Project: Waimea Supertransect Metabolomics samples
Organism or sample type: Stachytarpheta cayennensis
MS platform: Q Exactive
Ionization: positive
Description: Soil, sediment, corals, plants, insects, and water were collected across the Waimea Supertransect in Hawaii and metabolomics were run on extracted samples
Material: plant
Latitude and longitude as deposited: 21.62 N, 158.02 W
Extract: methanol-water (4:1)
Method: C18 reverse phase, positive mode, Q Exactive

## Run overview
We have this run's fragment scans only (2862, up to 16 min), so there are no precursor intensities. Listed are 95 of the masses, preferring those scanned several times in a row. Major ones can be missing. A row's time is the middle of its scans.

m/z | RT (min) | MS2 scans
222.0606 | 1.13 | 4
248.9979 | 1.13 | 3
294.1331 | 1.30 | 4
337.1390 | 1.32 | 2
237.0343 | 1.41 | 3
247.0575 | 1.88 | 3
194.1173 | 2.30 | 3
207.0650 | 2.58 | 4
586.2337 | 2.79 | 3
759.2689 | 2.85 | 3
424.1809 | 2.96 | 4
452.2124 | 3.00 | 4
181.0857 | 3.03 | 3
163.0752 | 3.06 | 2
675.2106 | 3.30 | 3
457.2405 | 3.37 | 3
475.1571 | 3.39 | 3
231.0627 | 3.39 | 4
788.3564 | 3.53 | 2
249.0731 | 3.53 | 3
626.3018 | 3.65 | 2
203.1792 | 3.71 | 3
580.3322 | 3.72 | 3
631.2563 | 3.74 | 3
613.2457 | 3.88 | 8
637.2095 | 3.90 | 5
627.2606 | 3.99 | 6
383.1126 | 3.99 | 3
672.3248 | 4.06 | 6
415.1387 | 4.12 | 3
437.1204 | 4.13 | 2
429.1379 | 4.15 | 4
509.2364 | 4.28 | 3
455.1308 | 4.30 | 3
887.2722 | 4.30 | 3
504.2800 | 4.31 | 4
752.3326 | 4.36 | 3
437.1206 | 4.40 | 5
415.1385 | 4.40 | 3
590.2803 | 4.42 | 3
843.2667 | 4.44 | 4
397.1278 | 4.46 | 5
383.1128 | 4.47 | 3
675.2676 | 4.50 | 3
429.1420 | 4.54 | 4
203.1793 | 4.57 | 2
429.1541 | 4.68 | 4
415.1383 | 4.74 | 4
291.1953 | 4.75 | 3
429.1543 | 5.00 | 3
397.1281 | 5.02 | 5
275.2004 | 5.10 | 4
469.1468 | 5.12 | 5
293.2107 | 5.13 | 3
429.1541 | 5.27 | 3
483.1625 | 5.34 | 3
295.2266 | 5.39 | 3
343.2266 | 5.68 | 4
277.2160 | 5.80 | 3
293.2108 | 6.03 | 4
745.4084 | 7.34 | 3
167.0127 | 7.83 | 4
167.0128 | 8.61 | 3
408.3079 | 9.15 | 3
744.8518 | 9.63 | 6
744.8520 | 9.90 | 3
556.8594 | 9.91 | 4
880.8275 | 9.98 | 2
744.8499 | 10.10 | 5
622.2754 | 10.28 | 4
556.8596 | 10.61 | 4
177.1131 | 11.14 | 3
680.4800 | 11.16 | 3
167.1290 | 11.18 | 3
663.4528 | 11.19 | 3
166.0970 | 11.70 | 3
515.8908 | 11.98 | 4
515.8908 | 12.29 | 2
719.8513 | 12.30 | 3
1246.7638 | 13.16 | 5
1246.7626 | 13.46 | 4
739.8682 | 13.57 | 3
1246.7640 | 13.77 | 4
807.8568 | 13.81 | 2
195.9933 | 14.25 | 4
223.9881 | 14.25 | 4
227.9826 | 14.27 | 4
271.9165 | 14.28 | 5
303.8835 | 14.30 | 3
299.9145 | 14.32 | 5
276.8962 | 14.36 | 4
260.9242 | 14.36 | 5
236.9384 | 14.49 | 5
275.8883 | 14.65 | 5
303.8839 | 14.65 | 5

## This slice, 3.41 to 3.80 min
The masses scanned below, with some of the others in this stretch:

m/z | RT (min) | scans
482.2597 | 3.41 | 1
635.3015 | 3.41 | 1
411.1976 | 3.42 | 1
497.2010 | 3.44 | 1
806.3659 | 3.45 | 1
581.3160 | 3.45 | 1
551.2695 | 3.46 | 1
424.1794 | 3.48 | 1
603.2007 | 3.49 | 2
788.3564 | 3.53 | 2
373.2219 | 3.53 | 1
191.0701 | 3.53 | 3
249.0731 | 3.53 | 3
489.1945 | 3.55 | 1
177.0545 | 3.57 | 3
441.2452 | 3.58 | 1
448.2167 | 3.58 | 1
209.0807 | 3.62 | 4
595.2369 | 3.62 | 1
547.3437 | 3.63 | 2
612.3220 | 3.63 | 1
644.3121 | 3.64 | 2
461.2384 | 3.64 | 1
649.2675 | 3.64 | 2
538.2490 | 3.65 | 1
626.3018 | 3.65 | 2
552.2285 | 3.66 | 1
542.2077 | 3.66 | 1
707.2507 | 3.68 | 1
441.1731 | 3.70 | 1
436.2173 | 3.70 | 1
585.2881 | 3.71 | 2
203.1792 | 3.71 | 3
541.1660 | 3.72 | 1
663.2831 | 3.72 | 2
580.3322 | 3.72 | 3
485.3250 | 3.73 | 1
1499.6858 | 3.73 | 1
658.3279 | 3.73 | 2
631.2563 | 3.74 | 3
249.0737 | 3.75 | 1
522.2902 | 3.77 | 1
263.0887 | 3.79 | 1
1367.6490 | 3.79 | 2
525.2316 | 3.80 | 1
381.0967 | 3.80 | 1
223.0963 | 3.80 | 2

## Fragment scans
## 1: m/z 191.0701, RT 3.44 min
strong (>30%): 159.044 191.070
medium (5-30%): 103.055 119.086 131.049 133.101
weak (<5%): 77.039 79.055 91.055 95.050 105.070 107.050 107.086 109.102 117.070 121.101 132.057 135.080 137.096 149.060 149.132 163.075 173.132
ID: Composition C11H11O3+; not identified further.
Peak formulas, by exact mass: 103.055 = C8H7+ (loss of C3H4O3); 119.086 = C9H11+ (loss of C2O3); 131.049 = C9H7O+ (loss of C2H4O2); 159.044 = C10H7O2+ (loss of CH4O); 191.070 = C11H11O3+ (precursor)

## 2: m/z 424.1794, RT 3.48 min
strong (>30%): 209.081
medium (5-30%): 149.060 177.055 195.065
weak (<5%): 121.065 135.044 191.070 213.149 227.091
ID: Likely formula C17H26O11 ([M+NH4]+, ion C17H30NO11+). Class: Prenol lipids.
Chance of each structure for C17H26O11 [M+NH4]+: 0.29 Ipolamiide, COC(=O)C1=COC(OC2OC(CO)C(O)C(O)C2O)C2C(C)(O)CCC12O; 0.06 5,9-epi-penstemoside, COC(=O)C1=COC(OC2OC(CO)C(O)C(O)C2O)C2C(C)CC(O)C12O; 0.06 Shanzhiside methyl ester, COC(=O)C1=COC(OC2OC(CO)C(O)C(O)C2O)C2C1C(O)CC2(C)O; 0.59 other
Peak formulas, by exact mass: 149.060 = C9H9O2+; 177.055 = C10H9O3+; 195.065 = C10H11O4+; 209.081 = C11H13O4+

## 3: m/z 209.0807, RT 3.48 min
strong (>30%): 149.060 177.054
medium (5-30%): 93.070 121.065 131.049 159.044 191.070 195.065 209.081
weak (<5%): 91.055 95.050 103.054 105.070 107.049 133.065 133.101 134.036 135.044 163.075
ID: Composition C11H13O4+; not identified further. May be an in-source fragment.
Peak formulas, by exact mass: 91.055 = C7H7+; 93.070 = C7H9+; 121.065 = C8H9O+ (loss of C3H4O3); 131.049 = C9H7O+ (loss of C2H6O3); 149.060 = C9H9O2+ (loss of C2H4O2); 159.044 = C10H7O2+; 177.054 = C10H9O3+ (loss of CH4O); 191.070 = C11H11O3+ (loss of H2O); 195.065 = C10H11O4+ (loss of CH2); 209.081 = C11H13O4+ (precursor)

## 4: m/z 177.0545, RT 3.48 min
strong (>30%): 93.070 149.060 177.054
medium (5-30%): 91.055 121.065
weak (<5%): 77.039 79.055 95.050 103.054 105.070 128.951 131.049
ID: Composition C10H9O3+; not identified further.
Peak formulas, by exact mass: 91.055 = C7H7+ (loss of C3H2O3); 93.070 = C7H9+ (loss of C3O3); 95.050 = C6H7O+ (loss of C4H2O2); 121.065 = C8H9O+ (loss of C2O2); 149.060 = C9H9O2+ (loss of CO); 177.054 = C10H9O3+ (precursor)

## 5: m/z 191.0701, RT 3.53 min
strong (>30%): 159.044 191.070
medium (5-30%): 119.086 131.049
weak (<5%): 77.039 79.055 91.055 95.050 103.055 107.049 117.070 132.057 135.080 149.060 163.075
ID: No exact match. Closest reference: Sinapyl alcohol, COc1cc(C=CCO)cc(OC)c1O ([M+H-H2O]+ 193.0859), shifted by -2.0157 (-H2). Ion formula C11H11O3+. Treat the relationship as a lead only.
Peak formulas, by exact mass: 77.039 = C6H5+; 79.055 = C6H7+; 91.055 = C7H7+; 95.050 = C6H7O+ (loss of C5H4O2); 103.055 = C8H7+ (loss of C3H4O3); 107.049 = C7H7O+ (loss of C4H4O2); 117.070 = C9H9+ (loss of C2H2O3); 119.086 = C9H11+ (loss of C2O3); 131.049 = C9H7O+ (loss of C2H4O2); 135.080 = C9H11O+ (loss of C2O2); 149.060 = C9H9O2+ (loss of C2H2O); 159.044 = C10H7O2+ (loss of CH4O); 163.075 = C10H11O2+ (loss of CO); 191.070 = C11H11O3+ (precursor)

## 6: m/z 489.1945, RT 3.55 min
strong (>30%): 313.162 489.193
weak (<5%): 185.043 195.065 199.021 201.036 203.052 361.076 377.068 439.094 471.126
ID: Likely formula C20H34O12 ([M+Na]+, ion C20H34NaO12+). Another ion of the same compound would help confirm this.
Peak formulas, by exact mass: 201.036 = C6H10NaO6+; 313.162 = C14H26NaO6+; 489.193 = C20H34NaO12+ (precursor)

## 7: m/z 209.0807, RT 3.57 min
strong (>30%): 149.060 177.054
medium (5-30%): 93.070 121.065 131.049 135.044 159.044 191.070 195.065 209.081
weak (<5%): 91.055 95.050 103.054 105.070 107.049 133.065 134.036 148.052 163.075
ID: Composition C11H13O4+; not identified further.
Peak formulas, by exact mass: 91.055 = C7H7+; 93.070 = C7H9+; 121.065 = C8H9O+ (loss of C3H4O3); 131.049 = C9H7O+ (loss of C2H6O3); 135.044 = C8H7O2+ (loss of C3H6O2); 149.060 = C9H9O2+ (loss of C2H4O2); 159.044 = C10H7O2+; 177.054 = C10H9O3+ (loss of CH4O); 191.070 = C11H11O3+ (loss of H2O); 195.065 = C10H11O4+ (loss of CH2); 209.081 = C11H13O4+ (precursor)

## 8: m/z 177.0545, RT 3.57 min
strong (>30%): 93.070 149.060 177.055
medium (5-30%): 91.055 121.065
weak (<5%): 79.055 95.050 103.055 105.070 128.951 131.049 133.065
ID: Composition C10H9O3+; not identified further. Class: Benzofurans.
Peak formulas, by exact mass: 91.055 = C7H7+ (loss of C3H2O3); 93.070 = C7H9+ (loss of C3O3); 95.050 = C6H7O+ (loss of C4H2O2); 121.065 = C8H9O+ (loss of C2O2); 149.060 = C9H9O2+ (loss of CO); 177.055 = C10H9O3+ (precursor)

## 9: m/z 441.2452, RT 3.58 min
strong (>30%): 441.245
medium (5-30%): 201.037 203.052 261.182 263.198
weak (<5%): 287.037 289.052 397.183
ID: Likely formula C21H38O8 ([M+Na]+, ion C21H38NaO8+).
Peak formulas, by exact mass: 201.037 = C6H10NaO6+; 203.052 = C6H12NaO6+; 261.182 = C15H26NaO2+; 263.198 = C15H28NaO2+; 397.183 = C18H30NaO8+ (loss of C3H8); 441.245 = C21H38NaO8+ (precursor)

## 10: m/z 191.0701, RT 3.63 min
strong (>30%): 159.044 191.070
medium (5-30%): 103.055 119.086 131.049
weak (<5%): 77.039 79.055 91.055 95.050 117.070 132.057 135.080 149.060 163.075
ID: Level 3: related to the [M+H-H2O]+ ion of Sinapyl alcohol, COc1cc(C=CCO)cc(OC)c1O, with -H2 (-2.0157 Da). Ion formula C11H11O3+. The formula is firmer than the structure.
Peak formulas, by exact mass: 77.039 = C6H5+; 79.055 = C6H7+; 91.055 = C7H7+; 95.050 = C6H7O+ (loss of C5H4O2); 103.055 = C8H7+ (loss of C3H4O3); 117.070 = C9H9+ (loss of C2H2O3); 119.086 = C9H11+ (loss of C2O3); 131.049 = C9H7O+ (loss of C2H4O2); 135.080 = C9H11O+ (loss of C2O2); 149.060 = C9H9O2+ (loss of C2H2O); 159.044 = C10H7O2+ (loss of CH4O); 163.075 = C10H11O2+ (loss of CO); 191.070 = C11H11O3+ (precursor)

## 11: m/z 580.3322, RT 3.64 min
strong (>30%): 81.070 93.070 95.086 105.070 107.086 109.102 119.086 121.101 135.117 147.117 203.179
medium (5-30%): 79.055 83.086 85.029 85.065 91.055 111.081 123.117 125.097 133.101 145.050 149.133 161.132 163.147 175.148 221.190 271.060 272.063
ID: Likely formula C27H46O12 ([M+NH4]+, ion C27H50NO12+). Class: Prenol lipids.
Peak formulas, by exact mass: 79.055 = C6H7+; 81.070 = C6H9+; 83.086 = C6H11+; 85.029 = C4H5O2+; 85.065 = C5H9O+; 91.055 = C7H7+; 93.070 = C7H9+; 95.086 = C7H11+; 105.070 = C8H9+; 107.086 = C8H11+; 109.102 = C8H13+; 111.081 = C7H11O+; 119.086 = C9H11+; 121.101 = C9H13+; 123.117 = C9H15+; 125.097 = C8H13O+; 133.101 = C10H13+; 135.117 = C10H15+; 145.050 = C6H9O4+; 147.117 = C11H15+; 149.133 = C11H17+; 161.132 = C12H17+; 175.148 = C13H19+; 203.179 = C15H23+; 221.190 = C15H25O+; 271.060 = C15H11O5+

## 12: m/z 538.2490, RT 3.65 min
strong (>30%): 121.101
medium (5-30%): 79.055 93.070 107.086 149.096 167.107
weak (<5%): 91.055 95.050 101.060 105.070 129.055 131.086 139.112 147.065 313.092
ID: Likely formula C23H36O13 ([M+NH4]+, ion C23H40NO13+).
Peak formulas, by exact mass: 79.055 = C6H7+; 93.070 = C7H9+; 107.086 = C8H11+; 121.101 = C9H13+; 149.096 = C10H13O+; 167.107 = C10H15O2+

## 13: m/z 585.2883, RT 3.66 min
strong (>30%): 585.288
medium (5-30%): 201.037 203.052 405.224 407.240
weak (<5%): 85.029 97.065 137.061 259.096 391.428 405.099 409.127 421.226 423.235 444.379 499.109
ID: Comes out with scan 11, and the two masses fit one molecule, C27H46O12, as [M+NH4]+ there and [M+Na]+ here. So this ion is probably C27H46NaO12+.
Peak formulas, by exact mass: 201.037 = C6H10NaO6+; 203.052 = C6H12NaO6+; 259.096 = C15H15O4+; 405.224 = C21H34NaO6+; 407.240 = C21H36NaO6+; 423.235 = C21H36NaO7+; 585.288 = C27H46NaO12+ (precursor)

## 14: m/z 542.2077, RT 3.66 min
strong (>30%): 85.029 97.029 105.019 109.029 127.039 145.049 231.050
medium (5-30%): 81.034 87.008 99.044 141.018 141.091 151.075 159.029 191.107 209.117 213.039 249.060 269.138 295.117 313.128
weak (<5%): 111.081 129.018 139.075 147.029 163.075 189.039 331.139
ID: Likely formula C21H32O15 ([M+NH4]+, ion C21H36NO15+).
Peak formulas, by exact mass: 81.034 = C5H5O+; 85.029 = C4H5O2+; 87.008 = C3H3O3+; 97.029 = C5H5O2+; 99.044 = C5H7O2+; 105.019 = C3H5O4+; 109.029 = C6H5O2+; 111.081 = C7H11O+; 127.039 = C6H7O3+; 139.075 = C8H11O2+; 141.018 = C6H5O4+; 141.091 = C8H13O2+; 145.049 = C6H9O4+; 147.029 = C5H7O5+; 151.075 = C9H11O2+; 159.029 = C6H7O5+; 163.075 = C10H11O2+; 189.039 = C7H9O6+; 191.107 = C12H15O2+; 209.117 = C12H17O3+; 213.039 = C9H9O6+; 231.050 = C9H11O7+; 249.060 = C9H13O8+; 269.138 = C14H21O5+; 295.117 = C15H19O6+; 313.128 = C15H21O7+

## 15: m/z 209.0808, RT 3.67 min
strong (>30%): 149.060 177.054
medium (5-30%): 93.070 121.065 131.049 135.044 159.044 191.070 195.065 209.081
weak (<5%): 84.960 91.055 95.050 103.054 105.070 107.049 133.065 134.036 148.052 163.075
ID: Composition C11H13O4+; not identified further.
Peak formulas, by exact mass: 91.055 = C7H7+; 93.070 = C7H9+; 121.065 = C8H9O+ (loss of C3H4O3); 131.049 = C9H7O+ (loss of C2H6O3); 135.044 = C8H7O2+ (loss of C3H6O2); 149.060 = C9H9O2+ (loss of C2H4O2); 159.044 = C10H7O2+; 177.054 = C10H9O3+ (loss of CH4O); 191.070 = C11H11O3+ (loss of H2O); 195.065 = C10H11O4+ (loss of CH2); 209.081 = C11H13O4+ (precursor)

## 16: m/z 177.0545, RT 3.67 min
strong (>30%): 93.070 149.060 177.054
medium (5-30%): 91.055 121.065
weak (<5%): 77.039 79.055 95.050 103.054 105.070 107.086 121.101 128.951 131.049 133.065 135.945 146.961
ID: Composition C10H9O3+; not identified further.
Peak formulas, by exact mass: 91.055 = C7H7+ (loss of C3H2O3); 93.070 = C7H9+ (loss of C3O3); 95.050 = C6H7O+ (loss of C4H2O2); 121.065 = C8H9O+ (loss of C2O2); 149.060 = C9H9O2+ (loss of CO); 177.054 = C10H9O3+ (precursor)

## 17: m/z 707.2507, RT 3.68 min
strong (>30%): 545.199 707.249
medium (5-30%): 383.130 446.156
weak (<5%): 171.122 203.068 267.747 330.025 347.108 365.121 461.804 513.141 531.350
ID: Likely formula C32H44O16 ([M+Na]+, ion C32H44NaO16+).
Peak formulas, by exact mass: 545.199 = C26H34NaO11+; 707.249 = C32H44NaO16+ (precursor)

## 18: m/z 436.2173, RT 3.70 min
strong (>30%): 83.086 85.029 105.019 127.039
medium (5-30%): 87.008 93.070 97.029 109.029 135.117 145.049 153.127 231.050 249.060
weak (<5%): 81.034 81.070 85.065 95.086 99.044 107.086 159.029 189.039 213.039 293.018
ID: Likely formula C19H30O10 ([M+NH4]+, ion C19H34NO10+).
Chance of each structure for C19H30O10 [M+NH4]+: 0.15 CC(C)C1=C(OC2OC(COC(=O)CC(=O)O)C(O)C(O)C2O)CC(C)(O)CC1; 0.15 CC(C)C1=CC(OC2OC(COC(=O)CC(=O)O)C(O)C(O)C2O)C(C)(O)CC1; 0.70 other
Peak formulas, by exact mass: 83.086 = C6H11+; 85.029 = C4H5O2+; 87.008 = C3H3O3+; 93.070 = C7H9+; 97.029 = C5H5O2+; 99.044 = C5H7O2+; 105.019 = C3H5O4+; 109.029 = C6H5O2+; 127.039 = C6H7O3+; 135.117 = C10H15+; 145.049 = C6H9O4+; 153.127 = C10H17O+; 231.050 = C9H11O7+; 249.060 = C9H13O8+

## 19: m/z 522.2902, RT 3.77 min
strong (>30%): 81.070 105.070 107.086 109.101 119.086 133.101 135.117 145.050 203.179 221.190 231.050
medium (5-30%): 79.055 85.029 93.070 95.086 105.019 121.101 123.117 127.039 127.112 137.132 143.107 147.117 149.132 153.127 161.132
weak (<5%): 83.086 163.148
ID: Likely formula C24H40O11 ([M+NH4]+, ion C24H44NO11+).
Peak formulas, by exact mass: 79.055 = C6H7+; 81.070 = C6H9+; 85.029 = C4H5O2+; 93.070 = C7H9+; 95.086 = C7H11+; 105.019 = C3H5O4+; 105.070 = C8H9+; 107.086 = C8H11+; 109.101 = C8H13+; 119.086 = C9H11+; 121.101 = C9H13+; 123.117 = C9H15+; 127.039 = C6H7O3+; 127.112 = C8H15O+; 133.101 = C10H13+; 135.117 = C10H15+; 137.132 = C10H17+; 143.107 = C8H15O2+; 145.050 = C6H9O4+; 147.117 = C11H15+; 149.132 = C11H17+; 153.127 = C10H17O+; 161.132 = C12H17+; 163.148 = C12H19+; 203.179 = C15H23+; 221.190 = C15H25O+; 231.050 = C9H11O7+

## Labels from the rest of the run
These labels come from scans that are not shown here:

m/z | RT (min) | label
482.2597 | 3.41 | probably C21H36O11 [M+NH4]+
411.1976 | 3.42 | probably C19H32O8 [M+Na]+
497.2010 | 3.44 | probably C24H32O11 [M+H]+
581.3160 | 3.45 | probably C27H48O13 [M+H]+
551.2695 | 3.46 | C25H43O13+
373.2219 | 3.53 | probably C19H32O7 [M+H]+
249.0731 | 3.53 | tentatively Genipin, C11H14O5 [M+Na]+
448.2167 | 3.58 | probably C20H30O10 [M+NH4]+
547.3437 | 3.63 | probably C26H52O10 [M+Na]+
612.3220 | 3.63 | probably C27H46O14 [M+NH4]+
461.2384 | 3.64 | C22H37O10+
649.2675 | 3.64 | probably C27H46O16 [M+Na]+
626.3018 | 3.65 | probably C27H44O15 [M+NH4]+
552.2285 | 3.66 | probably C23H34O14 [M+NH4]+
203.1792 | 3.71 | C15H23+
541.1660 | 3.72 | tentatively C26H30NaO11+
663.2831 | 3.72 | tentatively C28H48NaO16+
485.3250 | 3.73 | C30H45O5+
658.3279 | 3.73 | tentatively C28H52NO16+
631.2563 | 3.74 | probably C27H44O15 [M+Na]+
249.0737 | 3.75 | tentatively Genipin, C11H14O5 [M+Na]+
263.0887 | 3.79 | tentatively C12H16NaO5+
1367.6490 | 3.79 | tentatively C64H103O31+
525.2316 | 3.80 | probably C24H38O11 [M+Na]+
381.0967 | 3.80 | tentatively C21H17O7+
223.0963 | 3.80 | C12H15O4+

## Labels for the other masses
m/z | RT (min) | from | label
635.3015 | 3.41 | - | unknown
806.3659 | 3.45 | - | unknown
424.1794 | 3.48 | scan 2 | probably C17H26O11 [M+NH4]+
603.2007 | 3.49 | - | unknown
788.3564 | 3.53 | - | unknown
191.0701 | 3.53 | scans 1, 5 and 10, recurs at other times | C11H11O3+ (perhaps background, or a peak's tail)
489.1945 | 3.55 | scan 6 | probably C20H34O12 [M+Na]+
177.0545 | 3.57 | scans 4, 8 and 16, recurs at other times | C10H9O3+ (perhaps background, or a peak's tail)
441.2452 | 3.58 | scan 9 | probably C21H38O8 [M+Na]+
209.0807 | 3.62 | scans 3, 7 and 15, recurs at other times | C11H13O4+ (perhaps background, or a peak's tail)
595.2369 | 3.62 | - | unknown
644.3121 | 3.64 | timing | probably [M+NH4]+ of the molecule that gives 649.2675 (C27H46O16)
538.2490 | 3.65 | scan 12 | probably C23H36O13 [M+NH4]+
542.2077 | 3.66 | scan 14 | probably C21H32O15 [M+NH4]+
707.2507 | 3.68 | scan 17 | probably C32H44O16 [M+Na]+
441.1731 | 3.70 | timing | probably [M+Na]+ of the molecule that gives 436.2173 (C19H30O10)
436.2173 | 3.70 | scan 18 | probably C19H30O10 [M+NH4]+
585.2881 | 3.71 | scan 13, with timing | probably [M+Na]+ of the molecule that gives 580.3322 (C27H46O12)
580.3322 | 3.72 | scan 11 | probably C27H46O12 [M+NH4]+
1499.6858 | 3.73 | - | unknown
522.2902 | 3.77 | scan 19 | probably C24H40O11 [M+NH4]+

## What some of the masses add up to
- At 3.64 min, 2 masses probably come from one molecule, C27H46O16: 649.2675 [M+Na]+ and 644.3121 [M+NH4]+.
- At 3.70 min, 2 masses probably come from one molecule, C19H30O10: 436.2173 [M+NH4]+ and 441.1731 [M+Na]+.
- At 3.72 min, 2 masses probably come from one molecule, C27H46O12: 580.3322 [M+NH4]+ and 585.2881 [M+Na]+.